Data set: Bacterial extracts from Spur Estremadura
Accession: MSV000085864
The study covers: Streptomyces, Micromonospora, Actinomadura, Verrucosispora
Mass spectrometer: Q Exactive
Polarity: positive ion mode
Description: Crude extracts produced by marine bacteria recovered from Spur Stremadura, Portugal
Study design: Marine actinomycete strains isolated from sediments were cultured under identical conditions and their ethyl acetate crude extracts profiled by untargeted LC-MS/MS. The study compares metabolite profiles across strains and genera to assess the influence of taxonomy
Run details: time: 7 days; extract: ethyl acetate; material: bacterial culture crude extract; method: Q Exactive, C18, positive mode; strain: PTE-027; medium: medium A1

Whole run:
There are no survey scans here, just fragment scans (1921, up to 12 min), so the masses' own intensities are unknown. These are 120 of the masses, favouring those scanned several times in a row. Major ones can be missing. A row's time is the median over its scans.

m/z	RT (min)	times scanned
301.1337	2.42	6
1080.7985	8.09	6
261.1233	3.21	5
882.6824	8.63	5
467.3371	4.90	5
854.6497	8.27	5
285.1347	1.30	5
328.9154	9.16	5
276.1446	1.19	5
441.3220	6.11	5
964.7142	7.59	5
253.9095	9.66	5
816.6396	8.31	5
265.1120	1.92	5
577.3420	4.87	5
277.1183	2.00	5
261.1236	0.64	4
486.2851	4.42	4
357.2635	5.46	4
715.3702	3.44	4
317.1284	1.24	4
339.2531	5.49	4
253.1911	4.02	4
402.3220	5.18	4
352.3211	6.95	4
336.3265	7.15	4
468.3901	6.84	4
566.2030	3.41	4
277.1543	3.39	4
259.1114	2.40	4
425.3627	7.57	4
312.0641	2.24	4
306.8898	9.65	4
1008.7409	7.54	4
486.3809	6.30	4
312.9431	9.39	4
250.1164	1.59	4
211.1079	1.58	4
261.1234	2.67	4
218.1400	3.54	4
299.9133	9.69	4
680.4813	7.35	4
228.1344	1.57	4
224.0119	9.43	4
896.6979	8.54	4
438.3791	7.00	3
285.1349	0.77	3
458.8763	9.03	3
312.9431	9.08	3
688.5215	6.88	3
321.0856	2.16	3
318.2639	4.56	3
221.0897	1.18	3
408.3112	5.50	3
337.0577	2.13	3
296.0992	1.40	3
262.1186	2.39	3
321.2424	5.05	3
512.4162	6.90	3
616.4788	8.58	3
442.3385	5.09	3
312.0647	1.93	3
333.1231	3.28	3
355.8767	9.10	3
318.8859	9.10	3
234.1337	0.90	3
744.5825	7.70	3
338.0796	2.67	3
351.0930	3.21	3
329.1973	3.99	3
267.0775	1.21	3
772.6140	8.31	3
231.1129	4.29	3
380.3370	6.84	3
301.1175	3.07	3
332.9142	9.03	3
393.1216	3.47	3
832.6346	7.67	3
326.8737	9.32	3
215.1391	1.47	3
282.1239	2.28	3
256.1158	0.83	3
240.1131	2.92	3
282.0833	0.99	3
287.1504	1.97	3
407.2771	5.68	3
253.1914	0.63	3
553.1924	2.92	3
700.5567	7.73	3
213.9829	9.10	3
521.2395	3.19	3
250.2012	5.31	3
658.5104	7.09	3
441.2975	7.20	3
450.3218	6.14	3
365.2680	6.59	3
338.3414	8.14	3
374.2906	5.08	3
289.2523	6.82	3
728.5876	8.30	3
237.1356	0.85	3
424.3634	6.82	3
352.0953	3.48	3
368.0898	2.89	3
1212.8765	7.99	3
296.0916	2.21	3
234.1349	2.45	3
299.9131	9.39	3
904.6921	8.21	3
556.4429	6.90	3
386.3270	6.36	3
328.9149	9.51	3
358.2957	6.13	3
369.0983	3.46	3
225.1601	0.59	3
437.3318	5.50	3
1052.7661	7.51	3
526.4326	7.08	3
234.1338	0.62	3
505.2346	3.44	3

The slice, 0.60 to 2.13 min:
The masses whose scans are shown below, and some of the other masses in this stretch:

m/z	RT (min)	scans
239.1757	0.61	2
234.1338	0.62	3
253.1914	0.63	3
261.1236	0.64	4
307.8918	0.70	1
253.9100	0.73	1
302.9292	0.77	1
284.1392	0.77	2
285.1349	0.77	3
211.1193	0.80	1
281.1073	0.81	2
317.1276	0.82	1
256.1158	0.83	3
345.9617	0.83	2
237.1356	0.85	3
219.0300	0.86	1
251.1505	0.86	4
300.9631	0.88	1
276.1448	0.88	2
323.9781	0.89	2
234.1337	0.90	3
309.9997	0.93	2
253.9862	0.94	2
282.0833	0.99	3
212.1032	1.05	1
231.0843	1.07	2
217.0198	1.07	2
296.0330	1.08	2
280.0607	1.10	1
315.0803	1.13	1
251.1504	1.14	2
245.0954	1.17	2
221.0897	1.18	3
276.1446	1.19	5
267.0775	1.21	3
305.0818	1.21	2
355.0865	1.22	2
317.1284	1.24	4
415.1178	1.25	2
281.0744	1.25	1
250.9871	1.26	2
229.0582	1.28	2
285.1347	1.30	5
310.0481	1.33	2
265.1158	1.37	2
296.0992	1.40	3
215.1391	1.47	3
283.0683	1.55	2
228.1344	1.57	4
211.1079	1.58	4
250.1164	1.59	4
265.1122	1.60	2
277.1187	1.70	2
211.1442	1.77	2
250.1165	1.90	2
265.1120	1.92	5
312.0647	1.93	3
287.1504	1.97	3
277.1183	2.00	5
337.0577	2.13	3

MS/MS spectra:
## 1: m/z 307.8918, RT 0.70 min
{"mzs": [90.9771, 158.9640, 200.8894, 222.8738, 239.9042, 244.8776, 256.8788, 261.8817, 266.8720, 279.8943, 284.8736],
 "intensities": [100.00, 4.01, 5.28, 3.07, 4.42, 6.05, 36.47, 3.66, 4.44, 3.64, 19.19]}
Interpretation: Reads as inorganic or metal-containing ion. Estimated probability 0.80.

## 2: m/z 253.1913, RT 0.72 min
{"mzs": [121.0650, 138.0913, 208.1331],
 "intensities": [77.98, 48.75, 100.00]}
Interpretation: Likely N-hexanoyltyramine, CCCCCC(=O)NCCc1ccc(O)cc1 or a close isomer (C14H21NO2, [M+NH4]+). Estimated probability 0.84.
Assigned peaks:
  121.0650: C8H9O+
  138.0913: C8H12NO+
  208.1331: C12H18NO2+ loss of C2H7N
Possible structures for C14H21NO2 [M+NH4]+ (probability):
  N-hexanoyltyramine, CCCCCC(=O)NCCc1ccc(O)cc1 33%
  N-[2-(4-hydroxyphenyl)ethyl]-3-methylpentanamide, CCC(C)CC(=O)NCCc1ccc(O)cc1 4%
  not listed 63%

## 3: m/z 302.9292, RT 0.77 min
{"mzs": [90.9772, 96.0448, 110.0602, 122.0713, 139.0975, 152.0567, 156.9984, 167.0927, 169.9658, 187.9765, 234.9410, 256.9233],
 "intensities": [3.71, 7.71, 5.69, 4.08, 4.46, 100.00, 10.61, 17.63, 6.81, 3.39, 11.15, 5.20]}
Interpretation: Low-mass fragments fit 96.0448 C5H6NO+.

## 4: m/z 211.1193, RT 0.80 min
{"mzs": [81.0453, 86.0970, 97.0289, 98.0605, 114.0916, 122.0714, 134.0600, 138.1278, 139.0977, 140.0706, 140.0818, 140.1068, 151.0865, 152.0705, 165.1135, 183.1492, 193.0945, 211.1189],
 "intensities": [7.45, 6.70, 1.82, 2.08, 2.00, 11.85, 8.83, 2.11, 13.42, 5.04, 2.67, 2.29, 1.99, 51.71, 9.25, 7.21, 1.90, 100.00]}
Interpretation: Ion C9H15N4O2+, likely [M+H]+ of C9H14N4O2; structure open. Estimated probability 0.95.
Assigned peaks:
  81.0453: C4H5N2+
  86.0970: C5H12N+
  98.0605: C5H8NO+
  122.0714: C6H8N3+ loss of C3H7NO2
  134.0600: C8H8NO+ loss of CH7N3O
  139.0977: C6H11N4+ loss of C3H4O2
  140.0706: C7H10NO2+ loss of C2H5N3
  140.0818: C6H10N3O+ loss of C3H5NO
  140.1068: C8H14NO+ loss of CHN3O
  152.0705: C8H10NO2+ loss of CH5N3
  165.1135: C8H13N4+ loss of CH2O2
  211.1189: C9H15N4O2+ precursor
Possible structures for C9H14N4O2 [M+H]+ (probability):
  Cc1ncc(CNC(=O)C(C)O)c(N)n1 (in silico) 19%
  not listed 81%

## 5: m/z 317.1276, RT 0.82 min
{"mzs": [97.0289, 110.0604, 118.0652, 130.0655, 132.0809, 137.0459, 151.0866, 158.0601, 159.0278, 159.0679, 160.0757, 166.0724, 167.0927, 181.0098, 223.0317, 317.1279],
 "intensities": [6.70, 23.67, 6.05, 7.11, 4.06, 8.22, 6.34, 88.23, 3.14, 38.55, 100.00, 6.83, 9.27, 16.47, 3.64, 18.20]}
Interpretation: Composition C20H17N2O2+; not identified further. Estimated probability 0.99.
Assigned peaks:
  97.0289: C5H5O2+
  110.0604: C6H8NO+
  118.0652: C8H8N+
  130.0655: C9H8N+
  132.0809: C9H10N+
  151.0866: C8H11N2O+
  158.0601: C10H8NO+
  159.0679: C10H9NO+•
  160.0757: C10H10NO+
  317.1279: C20H17N2O2+ precursor
Possible structures for C20H16N2O2 [M+H]+ (probability):
  Oc1ccc2ccccc2c1NNc1c(O)ccc2ccccc12 (in silico) 13%
  5-[2-(8-hydroxyquinolin-5-yl)ethyl]quinolin-8-ol, Oc1ccc(CCc2ccc(O)c3ncccc23)c2cccnc12 9%
  not listed 78%

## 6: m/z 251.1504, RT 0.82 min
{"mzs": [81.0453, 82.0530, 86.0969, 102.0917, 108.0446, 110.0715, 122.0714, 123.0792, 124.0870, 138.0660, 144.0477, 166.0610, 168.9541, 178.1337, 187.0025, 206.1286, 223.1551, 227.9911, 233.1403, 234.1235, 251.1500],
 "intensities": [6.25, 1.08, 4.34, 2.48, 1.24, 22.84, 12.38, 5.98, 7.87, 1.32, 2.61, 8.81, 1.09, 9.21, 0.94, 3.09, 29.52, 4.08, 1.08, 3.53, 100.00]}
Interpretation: Best ion formula, uncertain: C12H19N4O2+. Estimated probability 0.51.
Assigned peaks:
  81.0453: C4H5N2+
  86.0969: C5H12N+
  102.0917: C5H12NO+
  108.0446: C6H6NO+
  110.0715: C5H8N3+
  122.0714: C6H8N3+
  123.0792: C6H9N3+•
  124.0870: C6H10N3+
  138.0660: C6H8N3O+
  166.0610: C7H8N3O2+ loss of C5H11N
  178.1337: C10H16N3+ loss of C2H3NO2
  206.1286: C11H16N3O+ loss of CH3NO
  223.1551: C11H19N4O+ loss of CO
  234.1235: C12H16N3O2+ loss of NH3
  251.1500: C12H19N4O2+ precursor

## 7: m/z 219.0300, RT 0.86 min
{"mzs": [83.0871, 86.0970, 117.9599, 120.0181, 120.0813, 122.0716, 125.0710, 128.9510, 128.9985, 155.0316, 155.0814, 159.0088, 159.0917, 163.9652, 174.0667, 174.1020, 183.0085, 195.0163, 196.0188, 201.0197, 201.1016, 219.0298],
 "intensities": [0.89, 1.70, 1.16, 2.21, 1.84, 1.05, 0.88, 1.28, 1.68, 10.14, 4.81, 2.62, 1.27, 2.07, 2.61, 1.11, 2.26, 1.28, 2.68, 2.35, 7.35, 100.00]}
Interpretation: Precursor loses H2O to 201.0197, 2 H2O to 183.0085, C2H4O2 to 159.0088.

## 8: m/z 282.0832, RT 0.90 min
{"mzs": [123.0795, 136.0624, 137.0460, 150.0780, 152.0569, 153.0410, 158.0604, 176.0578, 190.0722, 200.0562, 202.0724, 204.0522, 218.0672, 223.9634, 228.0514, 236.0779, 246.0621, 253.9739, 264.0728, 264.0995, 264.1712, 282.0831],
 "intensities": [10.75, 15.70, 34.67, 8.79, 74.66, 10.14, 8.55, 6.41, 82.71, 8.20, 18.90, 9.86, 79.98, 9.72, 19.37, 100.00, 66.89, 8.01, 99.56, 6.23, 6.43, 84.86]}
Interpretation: Ion C10H12N5O5+, likely [M+H]+ of C10H11N5O5; structure open. Estimated probability 0.97.
Assigned peaks:
  123.0795: C6H9N3+•
  136.0624: C5H6N5+
  137.0460: C5H5N4O+
  150.0780: C6H8N5+
  152.0569: C5H6N5O+
  153.0410: C5H5N4O2+
  190.0722: C8H8N5O+ loss of C2H4O4
  202.0724: C9H8N5O+ loss of CH4O4
  204.0522: C8H6N5O2+ loss of C2H6O3
  218.0672: C9H8N5O2+ loss of CH2O2 + H2O
  228.0514: C10H6N5O2+ loss of 3 H2O
  236.0779: C9H10N5O3+ loss of CH2O2
  246.0621: C10H8N5O3+ loss of 2 H2O
  264.0728: C10H10N5O4+ loss of H2O
  282.0831: C10H12N5O5+ precursor
Possible structures for C10H11N5O5 [M+H]+ (probability):
  2-[(6-oxo-1,7-dihydropurin-2-yl)amino]pentanedioic acid, O=C(O)CCC(Nc1nc2nc[nH]c2c(=O)[nH]1)C(=O)O 44%
  Nc1nc2c(nc3n2C2OC(C3O)C(O)C2O)c(=O)[nH]1 13%
  not listed 43%

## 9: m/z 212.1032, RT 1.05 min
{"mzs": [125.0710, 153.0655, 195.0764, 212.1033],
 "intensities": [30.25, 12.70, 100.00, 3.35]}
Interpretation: Ion C9H14N3O3+, likely [M+H]+ of C9H13N3O3; structure open. Estimated probability 0.94.
Assigned peaks:
  125.0710: C6H9N2O+ loss of C3H5NO2
  153.0655: C7H9N2O2+ loss of C2H5NO
  195.0764: C9H11N2O3+ loss of NH3
  212.1033: C9H14N3O3+ precursor
Possible structures for C9H13N3O3 [M+H]+ (probability):
  NC(=O)CC1NC(=O)C2CCCN2C1=O (in silico) 21%
  not listed 79%

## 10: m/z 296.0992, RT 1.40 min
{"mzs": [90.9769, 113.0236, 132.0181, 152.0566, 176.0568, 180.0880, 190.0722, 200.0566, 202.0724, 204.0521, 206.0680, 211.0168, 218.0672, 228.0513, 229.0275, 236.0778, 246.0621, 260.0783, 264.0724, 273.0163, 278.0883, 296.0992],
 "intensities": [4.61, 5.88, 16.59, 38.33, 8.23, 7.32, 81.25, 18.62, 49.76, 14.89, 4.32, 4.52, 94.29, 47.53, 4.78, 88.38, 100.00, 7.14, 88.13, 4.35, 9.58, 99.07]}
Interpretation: Ion C11H14N5O5+, likely [M+H]+ of C11H13N5O5; structure open. Estimated probability 0.87.
Assigned peaks:
  113.0236: C5H5O3+
  152.0566: C5H6N5O+
  176.0568: C7H6N5O+
  180.0880: C7H10N5O+
  190.0722: C8H8N5O+
  200.0566: C9H6N5O+
  202.0724: C9H8N5O+ loss of C2H6O4
  204.0521: C8H6N5O2+ loss of C3H8O3
  206.0680: C8H8N5O2+ loss of C3H6O3
  218.0672: C9H8N5O2+ loss of C2H6O3
  228.0513: C10H6N5O2+
  236.0778: C9H10N5O3+ loss of C2H4O2
  246.0621: C10H8N5O3+
  260.0783: C11H10N5O3+ loss of 2 H2O
  264.0724: C10H10N5O4+ loss of CH4O
  278.0883: C11H12N5O4+ loss of H2O
  296.0992: C11H14N5O5+ precursor

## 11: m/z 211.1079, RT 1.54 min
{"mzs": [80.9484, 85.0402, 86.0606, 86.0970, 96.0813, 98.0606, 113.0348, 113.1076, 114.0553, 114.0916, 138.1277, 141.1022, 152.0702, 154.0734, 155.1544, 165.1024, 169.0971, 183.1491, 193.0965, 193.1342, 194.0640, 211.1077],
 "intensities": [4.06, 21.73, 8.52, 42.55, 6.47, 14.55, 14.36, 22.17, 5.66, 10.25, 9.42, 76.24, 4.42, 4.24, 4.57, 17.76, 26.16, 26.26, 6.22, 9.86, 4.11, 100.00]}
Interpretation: Composition C10H15N2O3+; not identified further. Estimated probability 0.97. Likely class: Carboxylic acids and derivatives.
Assigned peaks:
  85.0402: C3H5N2O+
  86.0606: C4H8NO+
  86.0970: C5H12N+
  96.0813: C6H10N+
  98.0606: C5H8NO+
  113.0348: C4H5N2O2+ loss of C6H10O
  113.1076: C6H13N2+ loss of C4H2O3
  114.0553: C5H8NO2+ loss of C5H7NO
  114.0916: C6H12NO+ loss of C4H3NO2
  141.1022: C7H13N2O+ loss of C3H2O2
  152.0702: C8H10NO2+ loss of C2H5NO
  165.1024: C9H13N2O+ loss of CH2O2
  169.0971: C8H13N2O2+ loss of C2H2O
  193.0965: C10H13N2O2+ loss of H2O
  211.1077: C10H15N2O3+ precursor

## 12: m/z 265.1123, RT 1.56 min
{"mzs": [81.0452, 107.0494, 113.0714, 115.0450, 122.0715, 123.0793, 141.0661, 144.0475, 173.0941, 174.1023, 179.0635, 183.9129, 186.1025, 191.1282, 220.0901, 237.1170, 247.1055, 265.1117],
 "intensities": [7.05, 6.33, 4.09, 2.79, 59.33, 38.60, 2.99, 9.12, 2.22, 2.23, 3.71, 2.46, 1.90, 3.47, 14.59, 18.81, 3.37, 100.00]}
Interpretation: Composition C12H17N4OS+; not identified further. Estimated probability 0.93.
Assigned peaks:
  81.0452: C4H5N2+
  107.0494: C7H7O+
  113.0714: C5H9N2O+
  122.0715: C6H8N3+
  123.0793: C6H9N3+•
  144.0475: C6H10NOS+
  179.0635: C9H11N2S+ loss of C3H6N2O
  191.1282: C10H15N4+ loss of C2H2OS
  220.0901: C11H14N3S+ loss of CH3NO
  237.1170: C11H17N4S+ loss of CO
  265.1117: C12H17N4OS+ precursor

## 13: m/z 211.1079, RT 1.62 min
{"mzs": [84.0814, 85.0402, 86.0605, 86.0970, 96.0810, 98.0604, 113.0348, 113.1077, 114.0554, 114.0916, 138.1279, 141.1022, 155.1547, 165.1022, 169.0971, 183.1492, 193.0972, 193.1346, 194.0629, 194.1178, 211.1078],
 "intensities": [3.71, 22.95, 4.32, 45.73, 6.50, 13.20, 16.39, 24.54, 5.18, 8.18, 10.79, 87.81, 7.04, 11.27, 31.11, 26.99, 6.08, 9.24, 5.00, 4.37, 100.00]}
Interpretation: Composition C10H15N2O3+; not identified further. Estimated probability 0.97.
Assigned peaks:
  84.0814: C5H10N+
  85.0402: C3H5N2O+
  86.0605: C4H8NO+
  86.0970: C5H12N+
  96.0810: C6H10N+
  98.0604: C5H8NO+
  113.0348: C4H5N2O2+ loss of C6H10O
  113.1077: C6H13N2+ loss of C4H2O3
  114.0554: C5H8NO2+ loss of C5H7NO
  114.0916: C6H12NO+ loss of C4H3NO2
  141.1022: C7H13N2O+ loss of C3H2O2
  165.1022: C9H13N2O+ loss of CH2O2
  169.0971: C8H13N2O2+ loss of C2H2O
  193.0972: C10H13N2O2+ loss of H2O
  211.1078: C10H15N2O3+ precursor

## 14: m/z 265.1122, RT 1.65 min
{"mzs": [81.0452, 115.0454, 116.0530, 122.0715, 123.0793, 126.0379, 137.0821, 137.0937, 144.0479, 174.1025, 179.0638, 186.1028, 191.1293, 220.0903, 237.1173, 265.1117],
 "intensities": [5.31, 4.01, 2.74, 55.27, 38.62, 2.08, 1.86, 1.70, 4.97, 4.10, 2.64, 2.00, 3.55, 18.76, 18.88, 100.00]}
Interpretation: Composition C12H17N4OS+; not identified further. Estimated probability 0.93.
Assigned peaks:
  81.0452: C4H5N2+
  116.0530: C5H10NS+
  122.0715: C6H8N3+
  123.0793: C6H9N3+•
  144.0479: C6H10NOS+
  174.1025: C10H12N3+ loss of C2H5NOS
  179.0638: C9H11N2S+ loss of C3H6N2O
  191.1293: C10H15N4+ loss of C2H2OS
  220.0903: C11H14N3S+ loss of CH3NO
  237.1173: C11H17N4S+ loss of CO
  265.1117: C12H17N4OS+ precursor

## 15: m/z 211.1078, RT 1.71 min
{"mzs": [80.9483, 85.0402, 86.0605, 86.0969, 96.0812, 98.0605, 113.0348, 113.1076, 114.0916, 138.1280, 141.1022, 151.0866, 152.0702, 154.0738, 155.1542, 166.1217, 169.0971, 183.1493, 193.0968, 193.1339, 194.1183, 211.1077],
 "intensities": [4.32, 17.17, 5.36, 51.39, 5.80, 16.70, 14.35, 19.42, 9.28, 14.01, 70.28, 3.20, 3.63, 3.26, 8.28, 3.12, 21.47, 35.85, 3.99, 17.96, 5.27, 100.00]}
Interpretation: Composition C10H15N2O3+; not identified further. Estimated probability 0.97. Likely class: Carboxylic acids and derivatives.
Assigned peaks:
  85.0402: C3H5N2O+
  86.0605: C4H8NO+
  86.0969: C5H12N+
  96.0812: C6H10N+
  98.0605: C5H8NO+
  113.0348: C4H5N2O2+ loss of C6H10O
  113.1076: C6H13N2+ loss of C4H2O3
  114.0916: C6H12NO+ loss of C4H3NO2
  141.1022: C7H13N2O+ loss of C3H2O2
  151.0866: C8H11N2O+ loss of C2H4O2
  152.0702: C8H10NO2+ loss of C2H5NO
  169.0971: C8H13N2O2+ loss of C2H2O
  193.0968: C10H13N2O2+ loss of H2O
  211.1077: C10H15N2O3+ precursor

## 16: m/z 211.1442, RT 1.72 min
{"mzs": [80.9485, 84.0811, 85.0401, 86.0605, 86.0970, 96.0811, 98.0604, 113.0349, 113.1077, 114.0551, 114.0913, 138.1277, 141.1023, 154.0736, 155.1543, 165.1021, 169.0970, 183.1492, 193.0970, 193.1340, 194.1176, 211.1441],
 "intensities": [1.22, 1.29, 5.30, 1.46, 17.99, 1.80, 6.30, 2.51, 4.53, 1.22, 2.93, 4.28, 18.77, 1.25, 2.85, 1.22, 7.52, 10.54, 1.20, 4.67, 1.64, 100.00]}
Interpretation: Ion C11H19N2O2+, likely [M+H]+ of C11H18N2O2; structure open. Estimated probability 0.93.
Assigned peaks:
  84.0811: C5H10N+
  85.0401: C3H5N2O+
  86.0605: C4H8NO+
  86.0970: C5H12N+
  96.0811: C6H10N+
  98.0604: C5H8NO+
  113.0349: C4H5N2O2+ loss of C7H14
  113.1077: C6H13N2+ loss of C5H6O2
  114.0551: C5H8NO2+ loss of C6H11N
  114.0913: C6H12NO+ loss of C5H7NO
  138.1277: C9H16N+ loss of C2H3NO2
  141.1023: C7H13N2O+ loss of C4H6O
  155.1543: C9H19N2+ loss of C2O2
  165.1021: C9H13N2O+ loss of C2H6O
  169.0970: C8H13N2O2+ loss of C3H6
  183.1492: C10H19N2O+ loss of CO
  193.1340: C11H17N2O+ loss of H2O
  194.1176: C11H16NO2+ loss of NH3
  211.1441: C11H19N2O2+ precursor

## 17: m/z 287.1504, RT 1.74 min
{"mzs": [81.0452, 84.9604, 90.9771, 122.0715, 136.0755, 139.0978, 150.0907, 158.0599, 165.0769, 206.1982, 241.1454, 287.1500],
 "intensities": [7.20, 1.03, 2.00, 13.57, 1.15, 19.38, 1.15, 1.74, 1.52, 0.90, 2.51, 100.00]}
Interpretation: Ion C15H19N4O2+, likely [M+H]+ of C15H18N4O2; structure open. Estimated probability 0.94.
Assigned peaks:
  81.0452: C4H5N2+
  122.0715: C6H8N3+
  136.0755: C8H10NO+
  139.0978: C6H11N4+
  150.0907: C9H12NO+
  158.0599: C10H8NO+
  165.0769: C7H9N4O+
  241.1454: C14H17N4+ loss of CH2O2
  287.1500: C15H19N4O2+ precursor
Possible structures for C15H18N4O2 [M+H]+ (probability):
  Cc1ncc(CNC(=O)C(O)Cc2ccccc2)c(N)n1 (in silico) 23%
  not listed 77%

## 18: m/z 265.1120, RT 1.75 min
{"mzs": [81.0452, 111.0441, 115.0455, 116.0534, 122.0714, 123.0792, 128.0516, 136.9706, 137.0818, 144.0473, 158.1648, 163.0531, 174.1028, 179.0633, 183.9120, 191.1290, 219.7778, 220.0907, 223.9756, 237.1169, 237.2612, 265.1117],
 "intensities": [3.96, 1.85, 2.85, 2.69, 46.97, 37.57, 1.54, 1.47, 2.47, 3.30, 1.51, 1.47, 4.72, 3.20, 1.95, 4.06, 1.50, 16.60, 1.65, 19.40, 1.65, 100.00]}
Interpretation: Composition C12H17N4OS+; not identified further. Estimated probability 0.93.
Assigned peaks:
  81.0452: C4H5N2+
  116.0534: C5H10NS+
  122.0714: C6H8N3+
  123.0792: C6H9N3+•
  137.0818: C6H9N4+
  144.0473: C6H10NOS+
  174.1028: C10H12N3+ loss of C2H5NOS
  179.0633: C9H11N2S+ loss of C3H6N2O
  191.1290: C10H15N4+ loss of C2H2OS
  220.0907: C11H14N3S+ loss of CH3NO
  237.1169: C11H17N4S+ loss of CO
  265.1117: C12H17N4OS+ precursor

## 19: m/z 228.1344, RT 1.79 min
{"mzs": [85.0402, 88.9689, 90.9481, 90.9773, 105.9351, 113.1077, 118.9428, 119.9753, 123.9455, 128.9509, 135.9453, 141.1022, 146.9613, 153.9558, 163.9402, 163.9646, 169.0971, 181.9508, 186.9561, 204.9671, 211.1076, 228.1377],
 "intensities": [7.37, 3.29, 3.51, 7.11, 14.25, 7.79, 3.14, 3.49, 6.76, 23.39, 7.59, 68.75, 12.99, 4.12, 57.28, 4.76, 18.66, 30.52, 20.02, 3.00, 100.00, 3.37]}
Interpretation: Ion C10H18N3O3+, likely [M+H]+ of C10H17N3O3; structure open. Estimated probability 0.95.
Assigned peaks:
  85.0402: C3H5N2O+
  113.1077: C6H13N2+
  141.1022: C7H13N2O+ loss of C3H5NO2
  169.0971: C8H13N2O2+ loss of C2H5NO
  211.1076: C10H15N2O3+ loss of NH3
Possible structures for C10H17N3O3 [M+H]+ (probability):
  CC(C)CC1NC(=O)C(CC(N)=O)NC1=O 22%
  Cordycedipeptide A, CCC(C)C1NC(=O)C(CC(N)=O)NC1=O 9%
  not listed 69%

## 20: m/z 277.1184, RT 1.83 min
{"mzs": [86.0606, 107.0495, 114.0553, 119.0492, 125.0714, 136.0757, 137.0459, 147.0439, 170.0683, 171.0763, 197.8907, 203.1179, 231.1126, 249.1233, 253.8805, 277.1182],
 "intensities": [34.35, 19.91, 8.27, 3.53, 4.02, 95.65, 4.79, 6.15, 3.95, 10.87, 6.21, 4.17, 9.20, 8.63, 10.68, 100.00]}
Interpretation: Composition C14H17N2O4+; not identified further. Estimated probability 1.00.
Assigned peaks:
  86.0606: C4H8NO+
  107.0495: C7H7O+
  114.0553: C5H8NO2+
  125.0714: C6H9N2O+
  136.0757: C8H10NO+
  147.0439: C9H7O2+
  171.0763: C7H11N2O3+
  203.1179: C12H15N2O+ loss of C2H2O3
  231.1126: C13H15N2O2+ loss of CH2O2
  249.1233: C13H17N2O3+ loss of CO
  277.1182: C14H17N2O4+ precursor

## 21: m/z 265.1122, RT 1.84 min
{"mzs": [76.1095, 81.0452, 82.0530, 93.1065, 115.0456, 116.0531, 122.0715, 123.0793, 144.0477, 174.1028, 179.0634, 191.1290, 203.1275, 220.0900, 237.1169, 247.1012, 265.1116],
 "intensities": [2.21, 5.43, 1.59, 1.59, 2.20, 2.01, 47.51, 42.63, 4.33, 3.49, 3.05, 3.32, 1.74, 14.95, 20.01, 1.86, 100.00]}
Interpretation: Composition C12H17N4OS+; not identified further. Estimated probability 0.93.
Assigned peaks:
  81.0452: C4H5N2+
  116.0531: C5H10NS+
  122.0715: C6H8N3+
  123.0793: C6H9N3+•
  144.0477: C6H10NOS+
  174.1028: C10H12N3+ loss of C2H5NOS
  179.0634: C9H11N2S+ loss of C3H6N2O
  191.1290: C10H15N4+ loss of C2H2OS
  220.0900: C11H14N3S+ loss of CH3NO
  237.1169: C11H17N4S+ loss of CO
  265.1116: C12H17N4OS+ precursor

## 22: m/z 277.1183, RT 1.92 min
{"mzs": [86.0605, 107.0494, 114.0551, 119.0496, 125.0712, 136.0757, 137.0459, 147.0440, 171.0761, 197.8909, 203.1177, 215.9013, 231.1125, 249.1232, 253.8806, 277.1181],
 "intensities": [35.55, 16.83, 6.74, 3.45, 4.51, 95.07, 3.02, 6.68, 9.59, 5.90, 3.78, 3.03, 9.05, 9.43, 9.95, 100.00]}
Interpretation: Composition C14H17N2O4+; not identified further. Estimated probability 1.00.
Assigned peaks:
  86.0605: C4H8NO+
  107.0494: C7H7O+
  114.0551: C5H8NO2+
  125.0712: C6H9N2O+
  136.0757: C8H10NO+
  147.0440: C9H7O2+
  171.0761: C7H11N2O3+
  231.1125: C13H15N2O2+ loss of CH2O2
  249.1232: C13H17N2O3+ loss of CO
  277.1181: C14H17N2O4+ precursor

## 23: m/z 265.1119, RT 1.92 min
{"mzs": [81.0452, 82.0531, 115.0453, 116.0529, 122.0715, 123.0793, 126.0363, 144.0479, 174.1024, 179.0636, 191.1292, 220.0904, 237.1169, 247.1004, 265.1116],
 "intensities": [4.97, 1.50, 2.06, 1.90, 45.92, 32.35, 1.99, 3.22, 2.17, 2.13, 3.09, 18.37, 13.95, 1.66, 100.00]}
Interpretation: Composition C12H17N4OS+; not identified further. Estimated probability 0.93.
Assigned peaks:
  81.0452: C4H5N2+
  116.0529: C5H10NS+
  122.0715: C6H8N3+
  123.0793: C6H9N3+•
  126.0363: C6H8NS+
  144.0479: C6H10NOS+
  174.1024: C10H12N3+ loss of C2H5NOS
  179.0636: C9H11N2S+ loss of C3H6N2O
  191.1292: C10H15N4+ loss of C2H2OS
  220.0904: C11H14N3S+ loss of CH3NO
  237.1169: C11H17N4S+ loss of CO
  265.1116: C12H17N4OS+ precursor

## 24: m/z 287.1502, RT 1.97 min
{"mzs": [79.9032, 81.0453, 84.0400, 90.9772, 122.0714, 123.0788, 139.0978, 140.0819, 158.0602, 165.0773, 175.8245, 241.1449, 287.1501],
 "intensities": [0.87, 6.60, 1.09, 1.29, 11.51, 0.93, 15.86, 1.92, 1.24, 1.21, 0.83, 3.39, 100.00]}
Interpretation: Ion C15H19N4O2+, likely [M+H]+ of C15H18N4O2; structure open. Estimated probability 0.95.
Assigned peaks:
  81.0453: C4H5N2+
  122.0714: C6H8N3+
  139.0978: C6H11N4+
  140.0819: C6H10N3O+
  158.0602: C10H8NO+
  165.0773: C7H9N4O+
  241.1449: C14H17N4+ loss of CH2O2
  287.1501: C15H19N4O2+ precursor
Possible structures for C15H18N4O2 [M+H]+ (probability):
  Cc1ncc(CNC(=O)C(O)Cc2ccccc2)c(N)n1 (in silico) 23%
  not listed 77%

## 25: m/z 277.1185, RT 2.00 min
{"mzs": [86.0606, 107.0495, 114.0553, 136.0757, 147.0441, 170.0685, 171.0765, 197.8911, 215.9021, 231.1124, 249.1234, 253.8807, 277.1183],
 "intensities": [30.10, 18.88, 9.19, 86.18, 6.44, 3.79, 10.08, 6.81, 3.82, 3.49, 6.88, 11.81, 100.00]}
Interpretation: Composition C14H17N2O4+; not identified further. Estimated probability 1.00. Likely class: Carboxylic acids and derivatives.
Assigned peaks:
  86.0606: C4H8NO+
  107.0495: C7H7O+
  114.0553: C5H8NO2+
  136.0757: C8H10NO+
  147.0441: C9H7O2+
  171.0765: C7H11N2O3+
  231.1124: C13H15N2O2+ loss of CH2O2
  249.1234: C13H17N2O3+ loss of CO
  277.1183: C14H17N2O4+ precursor

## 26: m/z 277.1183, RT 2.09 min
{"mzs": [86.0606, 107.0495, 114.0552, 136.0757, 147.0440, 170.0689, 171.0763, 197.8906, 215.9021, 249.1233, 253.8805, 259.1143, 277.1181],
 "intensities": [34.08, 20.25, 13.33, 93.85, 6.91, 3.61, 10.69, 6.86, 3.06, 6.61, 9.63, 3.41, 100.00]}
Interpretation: Composition C14H17N2O4+; not identified further. Estimated probability 1.00. Likely class: Carboxylic acids and derivatives.
Assigned peaks:
  86.0606: C4H8NO+
  107.0495: C7H7O+
  114.0552: C5H8NO2+
  136.0757: C8H10NO+
  147.0440: C9H7O2+
  171.0763: C7H11N2O3+
  249.1233: C13H17N2O3+ loss of CO
  277.1181: C14H17N2O4+ precursor

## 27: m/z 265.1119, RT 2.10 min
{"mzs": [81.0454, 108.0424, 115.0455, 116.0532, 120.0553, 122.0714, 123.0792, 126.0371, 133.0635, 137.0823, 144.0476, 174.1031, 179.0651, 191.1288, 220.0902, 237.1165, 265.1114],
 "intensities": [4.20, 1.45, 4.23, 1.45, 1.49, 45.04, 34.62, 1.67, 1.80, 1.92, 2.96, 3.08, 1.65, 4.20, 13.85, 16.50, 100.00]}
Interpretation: Composition C12H17N4OS+; not identified further. Estimated probability 0.93.
Assigned peaks:
  81.0454: C4H5N2+
  122.0714: C6H8N3+
  123.0792: C6H9N3+•
  137.0823: C6H9N4+
  144.0476: C6H10NOS+
  174.1031: C10H12N3+ loss of C2H5NOS
  191.1288: C10H15N4+ loss of C2H2OS
  220.0902: C11H14N3S+ loss of CH3NO
  237.1165: C11H17N4S+ loss of CO
  265.1114: C12H17N4OS+ precursor

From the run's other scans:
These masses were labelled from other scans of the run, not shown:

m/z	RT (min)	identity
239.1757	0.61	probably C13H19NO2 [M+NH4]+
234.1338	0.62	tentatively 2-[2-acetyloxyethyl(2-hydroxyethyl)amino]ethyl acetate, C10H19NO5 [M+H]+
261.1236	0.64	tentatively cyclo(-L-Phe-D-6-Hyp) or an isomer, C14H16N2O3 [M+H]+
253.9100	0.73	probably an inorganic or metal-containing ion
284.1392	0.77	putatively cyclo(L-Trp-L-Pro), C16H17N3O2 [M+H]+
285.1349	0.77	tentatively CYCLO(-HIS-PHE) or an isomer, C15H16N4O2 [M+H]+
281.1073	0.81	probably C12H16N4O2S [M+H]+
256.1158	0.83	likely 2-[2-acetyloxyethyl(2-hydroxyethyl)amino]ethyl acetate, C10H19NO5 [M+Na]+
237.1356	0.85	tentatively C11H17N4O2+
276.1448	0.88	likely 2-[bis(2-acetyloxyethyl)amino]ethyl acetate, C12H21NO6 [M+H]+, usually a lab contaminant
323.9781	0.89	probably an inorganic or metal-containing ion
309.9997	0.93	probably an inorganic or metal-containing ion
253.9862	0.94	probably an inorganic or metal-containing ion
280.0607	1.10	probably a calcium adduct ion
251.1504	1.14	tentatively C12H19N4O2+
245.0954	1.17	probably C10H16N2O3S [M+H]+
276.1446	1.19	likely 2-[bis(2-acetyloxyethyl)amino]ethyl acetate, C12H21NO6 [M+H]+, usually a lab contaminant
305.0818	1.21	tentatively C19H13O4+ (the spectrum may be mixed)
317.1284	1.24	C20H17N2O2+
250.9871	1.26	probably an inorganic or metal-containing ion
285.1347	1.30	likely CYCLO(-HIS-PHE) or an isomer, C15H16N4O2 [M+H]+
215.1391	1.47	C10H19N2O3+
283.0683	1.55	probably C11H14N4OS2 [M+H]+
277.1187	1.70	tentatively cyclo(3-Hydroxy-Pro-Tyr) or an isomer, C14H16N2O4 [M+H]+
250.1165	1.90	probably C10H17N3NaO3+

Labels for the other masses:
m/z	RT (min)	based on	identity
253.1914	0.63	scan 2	likely N-hexanoyltyramine or an isomer, C14H21NO2 [M+NH4]+
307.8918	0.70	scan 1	probably an inorganic or metal-containing ion
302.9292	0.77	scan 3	not assigned
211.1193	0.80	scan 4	probably C9H14N4O2 [M+H]+
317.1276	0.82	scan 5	C20H17N2O2+
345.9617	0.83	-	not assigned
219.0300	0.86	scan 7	not assigned
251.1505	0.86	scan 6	tentatively C12H19N4O2+
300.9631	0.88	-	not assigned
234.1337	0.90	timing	probably [M+H]+ of the molecule that gives 256.1158 (C10H19NO5)
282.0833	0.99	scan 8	probably C10H11N5O5 [M+H]+
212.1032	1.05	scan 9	probably C9H13N3O3 [M+H]+
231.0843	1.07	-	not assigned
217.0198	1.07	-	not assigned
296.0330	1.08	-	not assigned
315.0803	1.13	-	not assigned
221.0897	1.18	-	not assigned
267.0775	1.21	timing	probably [M+Na]+ of the molecule that gives 245.0954 (C10H16N2O3S)
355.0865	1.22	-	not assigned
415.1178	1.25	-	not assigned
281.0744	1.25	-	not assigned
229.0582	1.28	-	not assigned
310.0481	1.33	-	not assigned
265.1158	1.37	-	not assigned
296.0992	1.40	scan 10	probably C11H13N5O5 [M+H]+
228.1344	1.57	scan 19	probably C10H17N3O3 [M+H]+
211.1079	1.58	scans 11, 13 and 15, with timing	probably [M+H-NH3]+ of the molecule that gives 228.1344 (C10H17N3O3)
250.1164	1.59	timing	probably [M+Na]+ of the molecule that gives 228.1344 (C10H17N3O3)
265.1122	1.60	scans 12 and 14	C12H17N4OS+
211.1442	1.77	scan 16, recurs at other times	probably C11H18N2O2 [M+H]+ (perhaps background, or a peak's tail)
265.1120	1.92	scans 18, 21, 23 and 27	C12H17N4OS+
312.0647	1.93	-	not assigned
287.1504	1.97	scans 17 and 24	probably C15H18N4O2 [M+H]+
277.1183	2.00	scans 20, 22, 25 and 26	C14H17N2O4+
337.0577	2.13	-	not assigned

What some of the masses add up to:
- At 0.83 min, 2 masses probably come from one molecule, likely 2-[2-acetyloxyethyl(2-hydroxyethyl)amino]ethyl acetate (C10H19NO5): 256.1158 [M+Na]+ and 234.1337 [M+H]+.
- At 1.17 min, 2 masses probably come from one molecule, C10H16N2O3S: 245.0954 [M+H]+ and 267.0775 [M+Na]+.
- At 1.57 min, 3 masses probably come from one molecule, C10H17N3O3: 228.1344 [M+H]+, 250.1164 [M+Na]+ and 211.1079 [M+H-NH3]+.